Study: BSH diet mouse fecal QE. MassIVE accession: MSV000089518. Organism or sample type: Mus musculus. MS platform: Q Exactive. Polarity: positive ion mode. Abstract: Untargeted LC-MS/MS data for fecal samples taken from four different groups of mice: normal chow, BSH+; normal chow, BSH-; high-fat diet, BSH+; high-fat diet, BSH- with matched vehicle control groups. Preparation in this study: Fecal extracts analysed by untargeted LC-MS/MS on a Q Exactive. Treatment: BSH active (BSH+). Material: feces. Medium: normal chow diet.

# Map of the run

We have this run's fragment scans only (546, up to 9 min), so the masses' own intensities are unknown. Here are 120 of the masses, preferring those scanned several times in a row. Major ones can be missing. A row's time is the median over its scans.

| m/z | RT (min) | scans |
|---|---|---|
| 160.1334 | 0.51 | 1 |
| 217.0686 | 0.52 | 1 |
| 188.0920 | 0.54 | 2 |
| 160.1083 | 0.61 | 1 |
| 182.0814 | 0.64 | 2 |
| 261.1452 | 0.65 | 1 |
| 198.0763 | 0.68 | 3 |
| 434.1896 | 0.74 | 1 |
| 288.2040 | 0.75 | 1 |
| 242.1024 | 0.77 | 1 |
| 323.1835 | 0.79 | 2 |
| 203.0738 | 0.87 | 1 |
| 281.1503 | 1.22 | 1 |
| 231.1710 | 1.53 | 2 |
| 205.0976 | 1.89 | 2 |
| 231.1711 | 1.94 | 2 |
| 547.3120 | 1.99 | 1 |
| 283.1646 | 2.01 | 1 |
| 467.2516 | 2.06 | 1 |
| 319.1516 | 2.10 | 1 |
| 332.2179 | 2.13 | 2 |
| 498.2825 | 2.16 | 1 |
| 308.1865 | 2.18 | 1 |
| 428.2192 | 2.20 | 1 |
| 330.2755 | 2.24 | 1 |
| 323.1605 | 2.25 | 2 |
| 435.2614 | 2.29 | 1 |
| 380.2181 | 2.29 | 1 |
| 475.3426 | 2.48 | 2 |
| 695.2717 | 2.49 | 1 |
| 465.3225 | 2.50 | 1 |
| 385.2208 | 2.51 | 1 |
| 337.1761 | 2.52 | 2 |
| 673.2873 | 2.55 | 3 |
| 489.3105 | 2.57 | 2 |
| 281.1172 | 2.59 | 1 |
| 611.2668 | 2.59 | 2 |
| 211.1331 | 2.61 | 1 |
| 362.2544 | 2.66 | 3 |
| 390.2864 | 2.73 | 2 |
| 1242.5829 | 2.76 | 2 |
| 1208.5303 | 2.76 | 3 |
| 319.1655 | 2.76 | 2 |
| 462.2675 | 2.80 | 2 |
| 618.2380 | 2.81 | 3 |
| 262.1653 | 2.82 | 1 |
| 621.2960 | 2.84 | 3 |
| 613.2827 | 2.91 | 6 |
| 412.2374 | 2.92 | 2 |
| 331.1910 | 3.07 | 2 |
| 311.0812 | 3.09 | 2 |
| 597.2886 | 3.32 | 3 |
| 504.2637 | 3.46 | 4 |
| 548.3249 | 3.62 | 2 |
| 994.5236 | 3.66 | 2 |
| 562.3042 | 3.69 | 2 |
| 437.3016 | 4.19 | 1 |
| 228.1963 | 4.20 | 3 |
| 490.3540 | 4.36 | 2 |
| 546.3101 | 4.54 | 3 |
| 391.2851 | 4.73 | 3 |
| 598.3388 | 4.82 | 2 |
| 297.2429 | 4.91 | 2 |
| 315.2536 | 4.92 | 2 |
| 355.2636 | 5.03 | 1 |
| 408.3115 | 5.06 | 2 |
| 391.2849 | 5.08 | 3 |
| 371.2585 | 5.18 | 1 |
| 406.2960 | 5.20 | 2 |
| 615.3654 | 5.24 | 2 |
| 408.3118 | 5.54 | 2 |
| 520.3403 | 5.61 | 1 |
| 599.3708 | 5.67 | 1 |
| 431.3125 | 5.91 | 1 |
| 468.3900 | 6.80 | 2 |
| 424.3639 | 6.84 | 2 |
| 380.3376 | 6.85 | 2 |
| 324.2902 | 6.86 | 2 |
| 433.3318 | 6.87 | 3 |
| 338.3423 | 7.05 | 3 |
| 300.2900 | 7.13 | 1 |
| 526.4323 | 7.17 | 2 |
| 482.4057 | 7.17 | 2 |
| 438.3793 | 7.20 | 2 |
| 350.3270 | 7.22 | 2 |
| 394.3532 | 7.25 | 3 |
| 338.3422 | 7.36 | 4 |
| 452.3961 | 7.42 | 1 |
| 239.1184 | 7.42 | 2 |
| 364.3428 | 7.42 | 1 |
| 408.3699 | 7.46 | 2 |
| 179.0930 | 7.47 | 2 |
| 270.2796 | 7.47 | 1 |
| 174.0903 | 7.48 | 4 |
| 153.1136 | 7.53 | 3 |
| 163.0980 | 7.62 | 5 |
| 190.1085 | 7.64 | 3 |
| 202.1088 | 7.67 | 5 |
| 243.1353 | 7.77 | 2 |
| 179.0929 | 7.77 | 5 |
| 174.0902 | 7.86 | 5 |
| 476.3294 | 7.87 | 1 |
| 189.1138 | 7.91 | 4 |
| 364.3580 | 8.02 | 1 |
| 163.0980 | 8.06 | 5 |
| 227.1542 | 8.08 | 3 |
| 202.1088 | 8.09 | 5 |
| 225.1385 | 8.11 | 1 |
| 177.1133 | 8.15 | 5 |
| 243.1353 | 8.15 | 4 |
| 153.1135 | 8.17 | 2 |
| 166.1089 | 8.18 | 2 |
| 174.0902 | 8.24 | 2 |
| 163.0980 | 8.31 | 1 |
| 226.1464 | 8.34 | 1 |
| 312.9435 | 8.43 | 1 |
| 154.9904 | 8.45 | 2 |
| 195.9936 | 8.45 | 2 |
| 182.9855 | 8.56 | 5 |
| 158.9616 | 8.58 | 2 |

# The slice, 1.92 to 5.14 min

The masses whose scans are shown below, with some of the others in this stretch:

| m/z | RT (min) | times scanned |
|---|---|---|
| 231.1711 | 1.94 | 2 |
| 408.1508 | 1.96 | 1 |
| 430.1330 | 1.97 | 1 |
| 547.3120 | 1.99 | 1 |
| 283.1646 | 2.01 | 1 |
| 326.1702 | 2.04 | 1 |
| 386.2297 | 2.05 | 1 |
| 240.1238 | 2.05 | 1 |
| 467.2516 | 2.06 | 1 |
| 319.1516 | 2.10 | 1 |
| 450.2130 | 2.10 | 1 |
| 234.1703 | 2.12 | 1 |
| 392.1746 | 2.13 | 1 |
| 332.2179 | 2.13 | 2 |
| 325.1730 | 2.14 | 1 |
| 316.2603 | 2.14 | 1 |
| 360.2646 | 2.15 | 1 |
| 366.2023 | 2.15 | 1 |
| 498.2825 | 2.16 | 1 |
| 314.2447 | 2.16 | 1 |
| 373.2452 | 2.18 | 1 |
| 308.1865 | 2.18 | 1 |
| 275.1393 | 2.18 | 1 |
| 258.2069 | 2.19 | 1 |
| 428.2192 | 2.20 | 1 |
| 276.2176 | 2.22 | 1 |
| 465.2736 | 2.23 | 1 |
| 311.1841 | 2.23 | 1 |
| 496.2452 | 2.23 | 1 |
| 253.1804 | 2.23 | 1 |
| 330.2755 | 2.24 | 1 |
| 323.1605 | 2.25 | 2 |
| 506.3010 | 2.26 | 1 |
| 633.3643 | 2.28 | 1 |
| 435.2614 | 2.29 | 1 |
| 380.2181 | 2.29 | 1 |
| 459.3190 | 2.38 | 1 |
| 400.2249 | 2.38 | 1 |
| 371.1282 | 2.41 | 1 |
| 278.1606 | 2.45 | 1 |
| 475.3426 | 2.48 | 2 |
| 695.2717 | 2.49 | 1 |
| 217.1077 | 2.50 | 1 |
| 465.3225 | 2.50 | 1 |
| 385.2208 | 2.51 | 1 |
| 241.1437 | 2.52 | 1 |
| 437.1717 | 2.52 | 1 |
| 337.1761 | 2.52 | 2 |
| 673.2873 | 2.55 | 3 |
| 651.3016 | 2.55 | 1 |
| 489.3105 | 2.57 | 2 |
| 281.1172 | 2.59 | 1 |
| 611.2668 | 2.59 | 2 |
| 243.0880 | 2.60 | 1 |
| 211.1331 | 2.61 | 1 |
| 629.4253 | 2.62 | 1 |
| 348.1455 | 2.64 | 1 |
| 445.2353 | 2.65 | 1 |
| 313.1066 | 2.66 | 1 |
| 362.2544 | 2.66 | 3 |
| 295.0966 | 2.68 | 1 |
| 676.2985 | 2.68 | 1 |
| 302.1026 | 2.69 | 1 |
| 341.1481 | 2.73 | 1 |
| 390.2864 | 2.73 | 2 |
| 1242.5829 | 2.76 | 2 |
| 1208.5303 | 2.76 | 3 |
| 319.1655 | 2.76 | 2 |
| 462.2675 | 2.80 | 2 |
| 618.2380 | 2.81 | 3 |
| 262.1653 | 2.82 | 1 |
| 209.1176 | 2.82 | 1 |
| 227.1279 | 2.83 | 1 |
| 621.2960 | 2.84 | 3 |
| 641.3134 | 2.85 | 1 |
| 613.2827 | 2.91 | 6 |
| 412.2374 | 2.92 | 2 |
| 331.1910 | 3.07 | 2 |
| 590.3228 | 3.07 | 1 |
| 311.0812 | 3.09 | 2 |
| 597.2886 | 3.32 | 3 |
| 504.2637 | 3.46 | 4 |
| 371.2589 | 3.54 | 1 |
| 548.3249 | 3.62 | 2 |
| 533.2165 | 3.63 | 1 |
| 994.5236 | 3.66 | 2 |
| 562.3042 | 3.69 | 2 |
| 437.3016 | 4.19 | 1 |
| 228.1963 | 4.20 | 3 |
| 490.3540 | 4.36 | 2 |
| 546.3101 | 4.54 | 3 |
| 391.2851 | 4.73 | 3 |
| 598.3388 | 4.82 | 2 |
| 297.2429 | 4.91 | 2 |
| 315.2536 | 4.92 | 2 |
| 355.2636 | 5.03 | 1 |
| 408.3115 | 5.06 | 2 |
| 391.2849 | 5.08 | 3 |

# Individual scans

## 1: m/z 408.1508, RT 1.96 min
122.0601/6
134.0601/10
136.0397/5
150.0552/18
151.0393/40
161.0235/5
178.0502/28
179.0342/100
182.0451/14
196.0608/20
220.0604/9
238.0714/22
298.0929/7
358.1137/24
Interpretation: Ion formula C16H26NO11+; adduct and structure open. Confidence 0.99.

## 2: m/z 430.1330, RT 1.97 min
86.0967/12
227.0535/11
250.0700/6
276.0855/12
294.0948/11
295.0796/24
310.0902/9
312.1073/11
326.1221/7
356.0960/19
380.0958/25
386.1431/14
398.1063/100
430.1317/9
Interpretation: Precursor loses CH4O to 398.1063, CO2 to 386.1431, C8H13NO5 to 227.0535. C16H25NNaO11+; most likely C16H25NO11 as [M+Na]+. No structure assigned. Confidence 0.86.
Ranked candidates for C16H25NO11 [M+Na]+: COC1(C(=O)O)CC(O)C(NC(C)=O)C(C(OC(C)=O)C(O)COC(C)=O)O1 (in silico): 6%; COC1(C(=O)O)CC(OC(C)=O)C(NC(C)=O)C(C(O)C(O)COC(C)=O)O1: 5%; none of these: 89%

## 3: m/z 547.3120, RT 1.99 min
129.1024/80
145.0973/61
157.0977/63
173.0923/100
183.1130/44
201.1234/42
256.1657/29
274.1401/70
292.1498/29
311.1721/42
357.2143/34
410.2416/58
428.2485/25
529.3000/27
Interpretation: Precursor loses H2O to 529.3000. Low-mass fragments fit 173.0923 C7H13N2O3+, 157.0977 C7H13N2O2+, 145.0973 C6H13N2O2+, 129.1024 C6H13N2O+.

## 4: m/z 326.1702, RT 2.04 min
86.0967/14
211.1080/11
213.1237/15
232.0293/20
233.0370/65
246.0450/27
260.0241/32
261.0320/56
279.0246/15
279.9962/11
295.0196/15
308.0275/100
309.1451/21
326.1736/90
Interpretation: Low-mass fragments fit 86.0967 C5H12N+.

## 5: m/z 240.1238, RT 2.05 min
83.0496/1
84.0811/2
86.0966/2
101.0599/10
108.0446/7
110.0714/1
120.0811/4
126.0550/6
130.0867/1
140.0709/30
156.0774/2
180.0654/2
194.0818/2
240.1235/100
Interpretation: Ion formula C12H18NO4+; adduct and structure open. Confidence 0.98.

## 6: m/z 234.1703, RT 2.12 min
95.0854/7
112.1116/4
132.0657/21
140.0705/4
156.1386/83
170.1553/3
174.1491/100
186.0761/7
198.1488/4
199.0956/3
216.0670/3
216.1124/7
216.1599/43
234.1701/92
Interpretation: C11H24NO4+; most likely C11H23NO4 as [M+H]+. No structure assigned. Confidence 0.97.
Ranked candidates for C11H23NO4 [M+H]+: CCCCCC(O)C(CC(=O)O)NCCO (in silico): 10%; none of these: 90%

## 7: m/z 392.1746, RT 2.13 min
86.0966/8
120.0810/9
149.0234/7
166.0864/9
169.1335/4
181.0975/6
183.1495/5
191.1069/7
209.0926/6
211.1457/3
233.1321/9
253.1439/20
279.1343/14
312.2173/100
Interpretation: Precursor loses SO3 to 312.2173. Low-mass fragments fit 120.0810 C8H10N+, 86.0966 C5H12N+.

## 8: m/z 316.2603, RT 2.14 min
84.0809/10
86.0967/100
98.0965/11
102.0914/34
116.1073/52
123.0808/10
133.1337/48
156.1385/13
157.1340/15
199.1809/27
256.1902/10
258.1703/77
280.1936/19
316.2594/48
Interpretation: Low-mass fragments fit 157.1340 C8H17N2O+, 133.1337 C6H17N2O+, 116.1073 C6H14NO+, 102.0914 C5H12NO+, 86.0967 C5H12N+.

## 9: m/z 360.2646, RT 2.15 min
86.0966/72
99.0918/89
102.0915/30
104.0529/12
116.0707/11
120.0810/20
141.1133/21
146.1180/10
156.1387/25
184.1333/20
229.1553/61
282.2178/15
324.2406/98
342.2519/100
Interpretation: Precursor loses C6H6 to 282.2178. Low-mass fragments fit 156.1387 C9H18NO+, 141.1133 C6H13N4+, 102.0915 C5H12NO+, 99.0918 C5H11N2+, 86.0966 C5H12N+.

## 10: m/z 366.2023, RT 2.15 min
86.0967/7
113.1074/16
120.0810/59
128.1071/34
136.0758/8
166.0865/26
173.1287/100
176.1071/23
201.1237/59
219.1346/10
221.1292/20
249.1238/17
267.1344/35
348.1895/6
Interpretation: C18H28N3O5+; most likely C18H27N3O5 as [M+H]+. No structure assigned. Confidence 0.98. Likely class: Polypeptides.
Ranked candidates for C18H27N3O5 [M+H]+: Val-Thr-Phe, CC(C)C(N)C(=O)NC(C(=O)NC(Cc1ccccc1)C(=O)O)C(C)O: 44%; none of these: 56%

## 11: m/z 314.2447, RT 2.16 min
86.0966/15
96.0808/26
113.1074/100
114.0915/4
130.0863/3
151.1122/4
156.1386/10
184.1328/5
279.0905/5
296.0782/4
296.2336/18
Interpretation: Tentative composition C16H32N3O3+. Confidence 0.54.

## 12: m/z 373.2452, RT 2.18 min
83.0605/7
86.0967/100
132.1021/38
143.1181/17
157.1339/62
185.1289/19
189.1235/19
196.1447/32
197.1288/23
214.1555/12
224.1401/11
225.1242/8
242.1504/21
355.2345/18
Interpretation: C17H33N4O5+; most likely C17H32N4O5 as [M+H]+. No structure assigned. Confidence 0.87.

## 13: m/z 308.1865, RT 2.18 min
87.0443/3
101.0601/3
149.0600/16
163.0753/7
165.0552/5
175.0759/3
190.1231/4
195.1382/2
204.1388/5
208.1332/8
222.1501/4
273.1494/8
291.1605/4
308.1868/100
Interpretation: Precursor loses NH3 to 291.1605, H2O + NH3 to 273.1494. Tentative composition C17H26NO4+. Confidence 0.54.

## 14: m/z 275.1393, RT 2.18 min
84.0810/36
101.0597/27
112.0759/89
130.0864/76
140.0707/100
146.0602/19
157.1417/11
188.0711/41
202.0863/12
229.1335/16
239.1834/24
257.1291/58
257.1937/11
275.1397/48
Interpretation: C15H19N2O3+; most likely C15H18N2O3 as [M+H]+. No structure assigned. Confidence 0.91.
Ranked candidates for C15H18N2O3 [M+H]+: O=C(O)CCCCNCC(=O)c1c[nH]c2ccccc12 (in silico): 10%; none of these: 90%

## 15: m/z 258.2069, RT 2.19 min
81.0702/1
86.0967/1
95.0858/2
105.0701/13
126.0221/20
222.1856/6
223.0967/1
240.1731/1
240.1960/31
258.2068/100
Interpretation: Ion formula C14H28NO3+; adduct and structure open. Confidence 0.95.
Ranked candidates for C14H27NO3 [M+H]+: CC1NC(CCCCCCCC(=O)O)CCC1O: 21%; none of these: 79%

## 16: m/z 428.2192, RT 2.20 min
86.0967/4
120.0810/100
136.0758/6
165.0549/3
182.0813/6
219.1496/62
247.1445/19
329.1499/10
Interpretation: [M+H]+ of C23H29N3O5; a weak lead is Val-Phe-Tyr, CC(C)C(N)C(=O)NC(Cc1ccccc1)C(=O)NC(Cc1ccc(O)cc1)C(=O)O or something close to it. Confidence 0.54.

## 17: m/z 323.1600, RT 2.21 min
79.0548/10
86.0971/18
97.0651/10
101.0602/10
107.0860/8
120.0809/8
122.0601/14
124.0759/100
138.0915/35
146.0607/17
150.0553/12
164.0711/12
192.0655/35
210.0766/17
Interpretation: C16H23N2O5+; most likely C16H22N2O5 as [M+H]+. No structure assigned. Confidence 0.70.

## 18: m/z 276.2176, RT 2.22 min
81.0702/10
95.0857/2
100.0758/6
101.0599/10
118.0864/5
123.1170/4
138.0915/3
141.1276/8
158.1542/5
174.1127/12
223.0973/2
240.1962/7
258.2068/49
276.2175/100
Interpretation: C14H30NO4+; most likely C14H29NO4 as [M+H]+. No structure assigned. Confidence 0.83.

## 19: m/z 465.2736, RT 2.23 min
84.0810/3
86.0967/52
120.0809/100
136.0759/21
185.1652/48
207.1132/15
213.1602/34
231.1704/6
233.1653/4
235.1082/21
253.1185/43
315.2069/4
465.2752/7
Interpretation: C23H37N4O6+; most likely C23H36N4O6 as [M+H]+. No structure assigned. Confidence 0.96. Likely class: Polypeptides.
Ranked candidates for C23H36N4O6 [M+H]+: CC(C)CC(NC(=O)C(N)C(C)C)C(=O)NC(Cc1ccccc1)C(=O)NC(CO)C(=O)O (in silico): 13%; CCC(C)C(NC(=O)C(N)C(C)C)C(=O)NC(Cc1ccccc1)C(=O)NC(CO)C(=O)O (in silico): 5%; none of these: 82%

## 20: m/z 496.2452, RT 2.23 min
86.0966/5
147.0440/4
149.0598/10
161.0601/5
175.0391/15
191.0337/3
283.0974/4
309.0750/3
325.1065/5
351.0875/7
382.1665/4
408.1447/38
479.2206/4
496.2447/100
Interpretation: C27H34N3O6+; most likely C27H33N3O6 as [M+H]+. No structure assigned. Confidence 0.95.
Ranked candidates for C27H33N3O6 [M+H]+: COc1ccc2cc1Oc1cc(cc(OC)c1O)C=CC(=O)NCCCCNCCCNC(=O)C=C2: 7%; COc1cc2ccc1Oc1cc(cc(OC)c1O)C=CC(=O)NCCCCNCCCNC(=O)C=C2 (in silico): 5%; COc1c2ccc(c1OC)Oc1cc(ccc1O)C=CC(=O)NCCCNCCCCNC(=O)C=C2: 4%; none of these: 84%

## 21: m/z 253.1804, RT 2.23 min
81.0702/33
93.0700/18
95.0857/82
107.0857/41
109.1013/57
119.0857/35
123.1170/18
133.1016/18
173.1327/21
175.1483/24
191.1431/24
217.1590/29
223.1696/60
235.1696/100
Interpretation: C15H25O3+; most likely C15H24O3 as [M+H]+. No structure assigned. Confidence 0.87.

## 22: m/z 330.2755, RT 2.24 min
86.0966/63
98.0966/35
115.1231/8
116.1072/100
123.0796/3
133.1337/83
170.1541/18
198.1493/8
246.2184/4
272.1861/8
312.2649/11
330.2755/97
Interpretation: C17H36N3O3+; most likely C17H35N3O3 as [M+H]+. No structure assigned. Confidence 0.98.

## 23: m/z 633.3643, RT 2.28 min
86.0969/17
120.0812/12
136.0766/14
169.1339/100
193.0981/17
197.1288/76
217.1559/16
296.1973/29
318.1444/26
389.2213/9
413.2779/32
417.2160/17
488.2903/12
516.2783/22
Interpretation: C31H49N6O8+; most likely C31H48N6O8 as [M+H]+. No structure assigned. Confidence 0.91.
Ranked candidates for C31H48N6O8 [M+H]+: CC(C)C(NC(=O)C(NC(=O)C(NC(=O)C1CCCN1C(=O)C(Cc1ccc(O)cc1)NC(=O)CN)C(C)C)C(C)C)C(=O)O (in silico): 20%; none of these: 80%

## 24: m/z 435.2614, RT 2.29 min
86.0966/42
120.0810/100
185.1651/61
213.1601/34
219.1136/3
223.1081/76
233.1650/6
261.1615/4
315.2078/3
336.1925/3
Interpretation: C22H35N4O5+; most likely C22H34N4O5 as [M+H]+. No structure assigned. Confidence 0.96. Likely class: Polypeptides.

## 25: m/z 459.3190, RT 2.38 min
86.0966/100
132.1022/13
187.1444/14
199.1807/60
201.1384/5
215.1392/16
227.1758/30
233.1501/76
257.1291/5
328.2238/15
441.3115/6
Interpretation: C22H43N4O6+; most likely C22H42N4O6 as [M+H]+. No structure assigned. Confidence 0.98.

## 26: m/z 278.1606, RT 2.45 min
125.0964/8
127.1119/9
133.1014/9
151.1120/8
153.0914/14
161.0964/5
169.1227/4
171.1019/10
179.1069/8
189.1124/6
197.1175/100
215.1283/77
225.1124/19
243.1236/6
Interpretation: C12H24NO6+; most likely C12H20O6 as [M+NH4]+. No structure assigned. Confidence 0.96.
Ranked candidates for C12H20O6 [M+NH4]+: O=C(O)CCCCCCCC(=O)CC(O)C(=O)O (in silico): 14%; 8-[(2S,4S)-2,4-dihydroxy-3-oxooxolan-2-yl]octanoic acid, O=C(O)CCCCCCCC1(O)OCC(O)C1=O: 9%; none of these: 77%

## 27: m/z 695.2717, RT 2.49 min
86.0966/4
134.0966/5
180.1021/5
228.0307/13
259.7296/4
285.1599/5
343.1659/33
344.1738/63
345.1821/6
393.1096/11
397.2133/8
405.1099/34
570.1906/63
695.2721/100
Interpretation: Low-mass fragments fit 134.0966 C9H12N+, 86.0966 C5H12N+.

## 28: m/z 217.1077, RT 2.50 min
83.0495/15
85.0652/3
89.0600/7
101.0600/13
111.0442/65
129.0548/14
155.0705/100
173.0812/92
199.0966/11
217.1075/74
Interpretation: Ion formula C10H17O5+; adduct and structure open. Confidence 0.99.

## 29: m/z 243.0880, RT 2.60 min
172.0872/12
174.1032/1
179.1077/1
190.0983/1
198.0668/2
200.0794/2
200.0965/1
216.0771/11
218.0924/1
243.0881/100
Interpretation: Level 2: lumichrome | C12H10N4O2 | [M+H]+ | Cc1cc2nc3[nH]c(=O)[nH]c(=O)c3nc2cc1C

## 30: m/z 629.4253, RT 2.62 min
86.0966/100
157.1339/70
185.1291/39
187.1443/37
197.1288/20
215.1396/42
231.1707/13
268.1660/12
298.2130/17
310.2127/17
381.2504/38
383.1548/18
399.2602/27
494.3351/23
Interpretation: C30H57N6O8+; most likely C30H56N6O8 as [M+H]+. No structure assigned. Confidence 0.98.

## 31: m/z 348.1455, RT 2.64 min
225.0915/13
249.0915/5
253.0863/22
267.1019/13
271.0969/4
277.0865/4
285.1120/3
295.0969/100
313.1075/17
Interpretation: Precursor loses H2O + NH3 to 313.1075. Tentatively O=C(O)CCc1ccc(O)c(-c2cc(CCC(=O)O)ccc2O)c1 (C18H18O6, [M+NH4]+). Confidence 0.67. Likely class: Phenylpropanoic acids.
Ranked candidates for C18H18O6 [M+NH4]+: O=C(O)CCc1ccc(O)c(-c2cc(CCC(=O)O)ccc2O)c1: 67%; O=C(O)CCc1ccc(Oc2cc(CCC(=O)O)ccc2O)cc1: 5%; none of these: 28%

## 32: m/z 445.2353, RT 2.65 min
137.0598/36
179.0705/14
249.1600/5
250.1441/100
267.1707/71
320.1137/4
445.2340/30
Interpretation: C24H33N2O6+; most likely C24H32N2O6 as [M+H]+. No structure assigned. Confidence 0.99. Likely class: Phenols.
Ranked candidates for C24H32N2O6 [M+H]+: JBIR-94, COc1cc(CCC(=O)NCCCCNC(=O)CCc2ccc(O)c(OC)c2)ccc1O: 50%; COc1ccc(CCC(=O)NCCCCNC(=O)CCc2ccc(OC)c(O)c2)cc1O (in silico): 5%; none of these: 45%

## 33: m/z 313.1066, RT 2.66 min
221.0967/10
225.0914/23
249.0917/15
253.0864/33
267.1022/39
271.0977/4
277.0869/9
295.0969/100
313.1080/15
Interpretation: Ion formula C18H17O5+; adduct and structure open. Confidence 1.00.

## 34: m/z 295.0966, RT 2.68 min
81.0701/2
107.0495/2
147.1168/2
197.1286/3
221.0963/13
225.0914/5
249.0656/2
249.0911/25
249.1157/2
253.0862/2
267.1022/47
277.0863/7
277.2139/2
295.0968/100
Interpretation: Ion formula C18H15O4+; adduct and structure open. Confidence 1.00.

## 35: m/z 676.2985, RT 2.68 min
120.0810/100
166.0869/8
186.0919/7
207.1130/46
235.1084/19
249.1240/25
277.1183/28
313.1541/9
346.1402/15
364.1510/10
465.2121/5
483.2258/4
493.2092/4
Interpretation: C35H42N5O9+; most likely C35H41N5O9 as [M+H]+. No structure assigned. Confidence 0.98. Likely class: Carboxylic acids and derivatives.
Ranked candidates for C35H41N5O9 [M+H]+: NC(Cc1ccccc1)C(=O)NC(CCC(=O)O)C(=O)NC(CO)C(=O)NC(Cc1ccccc1)C(=O)NC(Cc1ccccc1)C(=O)O (in silico): 19%; NC(CO)C(=O)NC(Cc1ccccc1)C(=O)NC(CCC(=O)O)C(=O)NC(Cc1ccccc1)C(=O)NC(Cc1ccccc1)C(=O)O (in silico): 3%; none of these: 78%

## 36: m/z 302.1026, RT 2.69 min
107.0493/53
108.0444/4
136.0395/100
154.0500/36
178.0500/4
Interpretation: C16H16NO5+; most likely C16H15NO5 as [M+H]+. No structure assigned. Confidence 0.99. Likely class: Benzene and substituted derivatives.

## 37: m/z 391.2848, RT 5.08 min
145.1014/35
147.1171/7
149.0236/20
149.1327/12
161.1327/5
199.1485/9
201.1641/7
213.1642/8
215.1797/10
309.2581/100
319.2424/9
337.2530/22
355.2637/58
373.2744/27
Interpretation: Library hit: 12-Ketolithocholic acid; C24H38O4; [M+H]+; CC(CCC(=O)O)C1CCC2C3CCC4CC(O)CCC4(C)C3CC(=O)C12C.

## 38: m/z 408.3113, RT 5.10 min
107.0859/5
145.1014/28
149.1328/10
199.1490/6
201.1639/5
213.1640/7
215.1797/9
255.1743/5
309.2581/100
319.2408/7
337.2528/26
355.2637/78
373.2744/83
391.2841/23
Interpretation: Elutes with scan 37, and together they fit one molecule, C24H38O4, as [M+H]+ there and [M+NH4]+ here. Going by this scan only: Precursor loses NH3 to 391.2841, H2O + NH3 to 373.2744. [M+NH4]+ of C24H38O4; a weak lead is 7alpha-hydroxy-3-oxo-5beta-cholan-24-oate, CC(CCC(=O)O)C1CCC2C3C(O)CC4CC(=O)CCC4(C)C3CCC12C or something close to it. Confidence 0.63. Likely class: Steroids and steroid derivatives.

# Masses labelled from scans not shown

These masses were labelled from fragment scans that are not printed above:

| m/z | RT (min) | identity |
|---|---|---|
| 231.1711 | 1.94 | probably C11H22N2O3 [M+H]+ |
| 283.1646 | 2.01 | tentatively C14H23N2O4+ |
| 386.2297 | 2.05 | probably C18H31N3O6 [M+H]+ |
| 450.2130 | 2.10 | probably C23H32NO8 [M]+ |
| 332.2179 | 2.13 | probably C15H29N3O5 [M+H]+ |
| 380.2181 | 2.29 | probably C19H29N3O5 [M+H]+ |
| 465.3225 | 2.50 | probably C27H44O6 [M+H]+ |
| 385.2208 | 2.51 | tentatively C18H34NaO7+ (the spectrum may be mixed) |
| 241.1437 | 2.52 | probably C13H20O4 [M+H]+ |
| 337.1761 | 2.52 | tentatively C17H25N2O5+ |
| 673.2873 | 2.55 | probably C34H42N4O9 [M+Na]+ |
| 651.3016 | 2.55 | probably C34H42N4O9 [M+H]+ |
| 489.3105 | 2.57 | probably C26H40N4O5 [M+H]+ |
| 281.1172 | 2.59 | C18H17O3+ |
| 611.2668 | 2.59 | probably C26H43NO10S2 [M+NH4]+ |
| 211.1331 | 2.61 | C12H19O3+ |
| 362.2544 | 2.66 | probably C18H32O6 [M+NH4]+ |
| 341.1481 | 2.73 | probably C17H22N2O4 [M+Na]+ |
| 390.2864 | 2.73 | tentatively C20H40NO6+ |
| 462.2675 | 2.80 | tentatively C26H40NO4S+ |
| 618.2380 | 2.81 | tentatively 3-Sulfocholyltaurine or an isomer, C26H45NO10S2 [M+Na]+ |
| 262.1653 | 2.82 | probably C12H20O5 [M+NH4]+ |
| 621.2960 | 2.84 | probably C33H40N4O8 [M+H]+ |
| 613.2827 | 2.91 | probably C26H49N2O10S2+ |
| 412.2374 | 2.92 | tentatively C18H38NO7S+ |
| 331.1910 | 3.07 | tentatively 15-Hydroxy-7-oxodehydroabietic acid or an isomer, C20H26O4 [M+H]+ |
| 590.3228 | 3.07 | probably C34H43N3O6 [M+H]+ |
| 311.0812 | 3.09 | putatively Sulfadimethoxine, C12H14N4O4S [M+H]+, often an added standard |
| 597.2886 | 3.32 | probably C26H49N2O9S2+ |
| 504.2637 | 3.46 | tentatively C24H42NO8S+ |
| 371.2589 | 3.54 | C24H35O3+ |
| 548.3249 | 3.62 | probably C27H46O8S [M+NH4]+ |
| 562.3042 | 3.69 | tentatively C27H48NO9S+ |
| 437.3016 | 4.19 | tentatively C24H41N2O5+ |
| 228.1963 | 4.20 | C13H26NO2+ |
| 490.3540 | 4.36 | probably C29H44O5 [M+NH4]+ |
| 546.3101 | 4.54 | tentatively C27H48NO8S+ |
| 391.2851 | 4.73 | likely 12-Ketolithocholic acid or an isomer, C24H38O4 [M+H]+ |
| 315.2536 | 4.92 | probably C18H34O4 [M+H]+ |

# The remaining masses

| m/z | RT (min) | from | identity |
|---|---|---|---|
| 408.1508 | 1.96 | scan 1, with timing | probably [M+H]+ of the molecule that gives 430.1330 (C16H25NO11) |
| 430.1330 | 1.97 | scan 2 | probably C16H25NO11 [M+Na]+ |
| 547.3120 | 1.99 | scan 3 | unknown |
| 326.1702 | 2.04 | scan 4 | unknown |
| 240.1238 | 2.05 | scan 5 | C12H18NO4+ |
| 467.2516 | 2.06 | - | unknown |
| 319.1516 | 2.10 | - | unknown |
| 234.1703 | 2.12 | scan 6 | probably C11H23NO4 [M+H]+ |
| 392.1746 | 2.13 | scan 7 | unknown |
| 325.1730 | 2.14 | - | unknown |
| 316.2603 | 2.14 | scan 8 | unknown |
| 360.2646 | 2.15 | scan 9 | unknown |
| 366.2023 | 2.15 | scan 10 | probably C18H27N3O5 [M+H]+ |
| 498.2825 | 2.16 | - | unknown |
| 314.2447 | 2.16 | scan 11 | tentatively C16H32N3O3+ |
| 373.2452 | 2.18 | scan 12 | probably C17H32N4O5 [M+H]+ |
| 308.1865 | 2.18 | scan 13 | tentatively C17H26NO4+ |
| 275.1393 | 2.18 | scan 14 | probably C15H18N2O3 [M+H]+ |
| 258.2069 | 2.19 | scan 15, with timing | probably [M+H-H2O]+ of the molecule that gives 276.2176 (C14H29NO4) |
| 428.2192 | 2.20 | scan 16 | tentatively Val-Phe-Tyr or an isomer, C23H29N3O5 [M+H]+ |
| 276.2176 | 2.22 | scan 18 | probably C14H29NO4 [M+H]+ |
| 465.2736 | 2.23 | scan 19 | probably C23H36N4O6 [M+H]+ |
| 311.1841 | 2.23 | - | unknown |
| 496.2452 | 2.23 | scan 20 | probably C27H33N3O6 [M+H]+ |
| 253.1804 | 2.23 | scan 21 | probably C15H24O3 [M+H]+ |
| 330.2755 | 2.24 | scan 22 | probably C17H35N3O3 [M+H]+ |
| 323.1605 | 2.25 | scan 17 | probably C16H22N2O5 [M+H]+ |
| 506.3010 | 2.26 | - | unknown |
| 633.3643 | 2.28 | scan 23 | probably C31H48N6O8 [M+H]+ |
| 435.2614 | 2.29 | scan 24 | probably C22H34N4O5 [M+H]+ |
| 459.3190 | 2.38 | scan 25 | probably C22H42N4O6 [M+H]+ |
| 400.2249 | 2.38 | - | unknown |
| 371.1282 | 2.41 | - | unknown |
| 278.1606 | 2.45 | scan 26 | probably C12H20O6 [M+NH4]+ |
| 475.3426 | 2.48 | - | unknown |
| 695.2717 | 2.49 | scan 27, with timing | probably [M+2Na-H]+ of the molecule that gives 673.2873 (C34H42N4O9) |
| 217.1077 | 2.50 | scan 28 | C10H17O5+ |
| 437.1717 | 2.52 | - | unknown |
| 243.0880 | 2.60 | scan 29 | putatively lumichrome, C12H10N4O2 [M+H]+ |
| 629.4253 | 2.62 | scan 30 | probably C30H56N6O8 [M+H]+ |
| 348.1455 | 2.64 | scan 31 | tentatively O=C(O)CCc1ccc(O)c(-c2cc(CCC(=O)O)ccc2O)c1, C18H18O6 [M+NH4]+ |
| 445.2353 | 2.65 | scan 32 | probably C24H32N2O6 [M+H]+ |
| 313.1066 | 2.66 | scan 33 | C18H17O5+ |
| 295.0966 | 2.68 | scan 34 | C18H15O4+ |
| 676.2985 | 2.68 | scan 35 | probably C35H41N5O9 [M+H]+ |
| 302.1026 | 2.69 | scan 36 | probably C16H15NO5 [M+H]+ |
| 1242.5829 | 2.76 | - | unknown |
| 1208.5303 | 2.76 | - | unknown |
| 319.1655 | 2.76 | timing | probably [M+H]+ of the molecule that gives 341.1481 (C17H22N2O4) |
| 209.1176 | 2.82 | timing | probably [M+H-2H2O]+ of the molecule that gives 262.1653 (C12H20O5) |
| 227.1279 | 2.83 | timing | probably [M+H-H2O]+ of the molecule that gives 262.1653 (C12H20O5) |
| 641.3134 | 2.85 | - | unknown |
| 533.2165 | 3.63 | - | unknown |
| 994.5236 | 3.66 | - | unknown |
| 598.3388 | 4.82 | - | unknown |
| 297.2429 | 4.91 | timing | probably [M+H-H2O]+ of the molecule that gives 315.2536 (C18H34O4) |
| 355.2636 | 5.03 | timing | probably [M+H-2H2O]+ of the molecule that gives 391.2849 (putatively 12-Ketolithocholic acid) |
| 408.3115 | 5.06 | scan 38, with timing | tentatively 7alpha-hydroxy-3-oxo-5beta-cholan-24-oate or an isomer, C24H38O4 [M+NH4]+, though it may just be [M+NH4]+ of the molecule that gives 391.2849 (putatively 12-Ketolithocholic acid) |
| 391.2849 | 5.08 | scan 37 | putatively 12-Ketolithocholic acid, C24H38O4 [M+H]+ |

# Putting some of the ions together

- At 1.97 min, 2 masses probably come from one molecule, C16H25NO11: 430.1330 [M+Na]+ and 408.1508 [M+H]+.
- At 2.22 min, 2 masses probably come from one molecule, C14H29NO4: 276.2176 [M+H]+ and 258.2069 [M+H-H2O]+.
- At 2.55 min, 2 masses probably come from one molecule, C34H42N4O9: 673.2873 [M+Na]+ and 695.2717 [M+2Na-H]+.
- At 2.73 min, 2 masses probably come from one molecule, C17H22N2O4: 341.1481 [M+Na]+ and 319.1655 [M+H]+.
- At 2.82 min, 3 masses probably come from one molecule, C12H20O5: 262.1653 [M+NH4]+, 227.1279 [M+H-H2O]+ and 209.1176 [M+H-2H2O]+.
- At 4.92 min, 2 masses probably come from one molecule, C18H34O4: 315.2536 [M+H]+ and 297.2429 [M+H-H2O]+.
- At 5.08 min, 2 masses probably come from one molecule, putatively 12-Ketolithocholic acid (C24H38O4): 391.2849 [M+H]+ and 355.2636 [M+H-2H2O]+.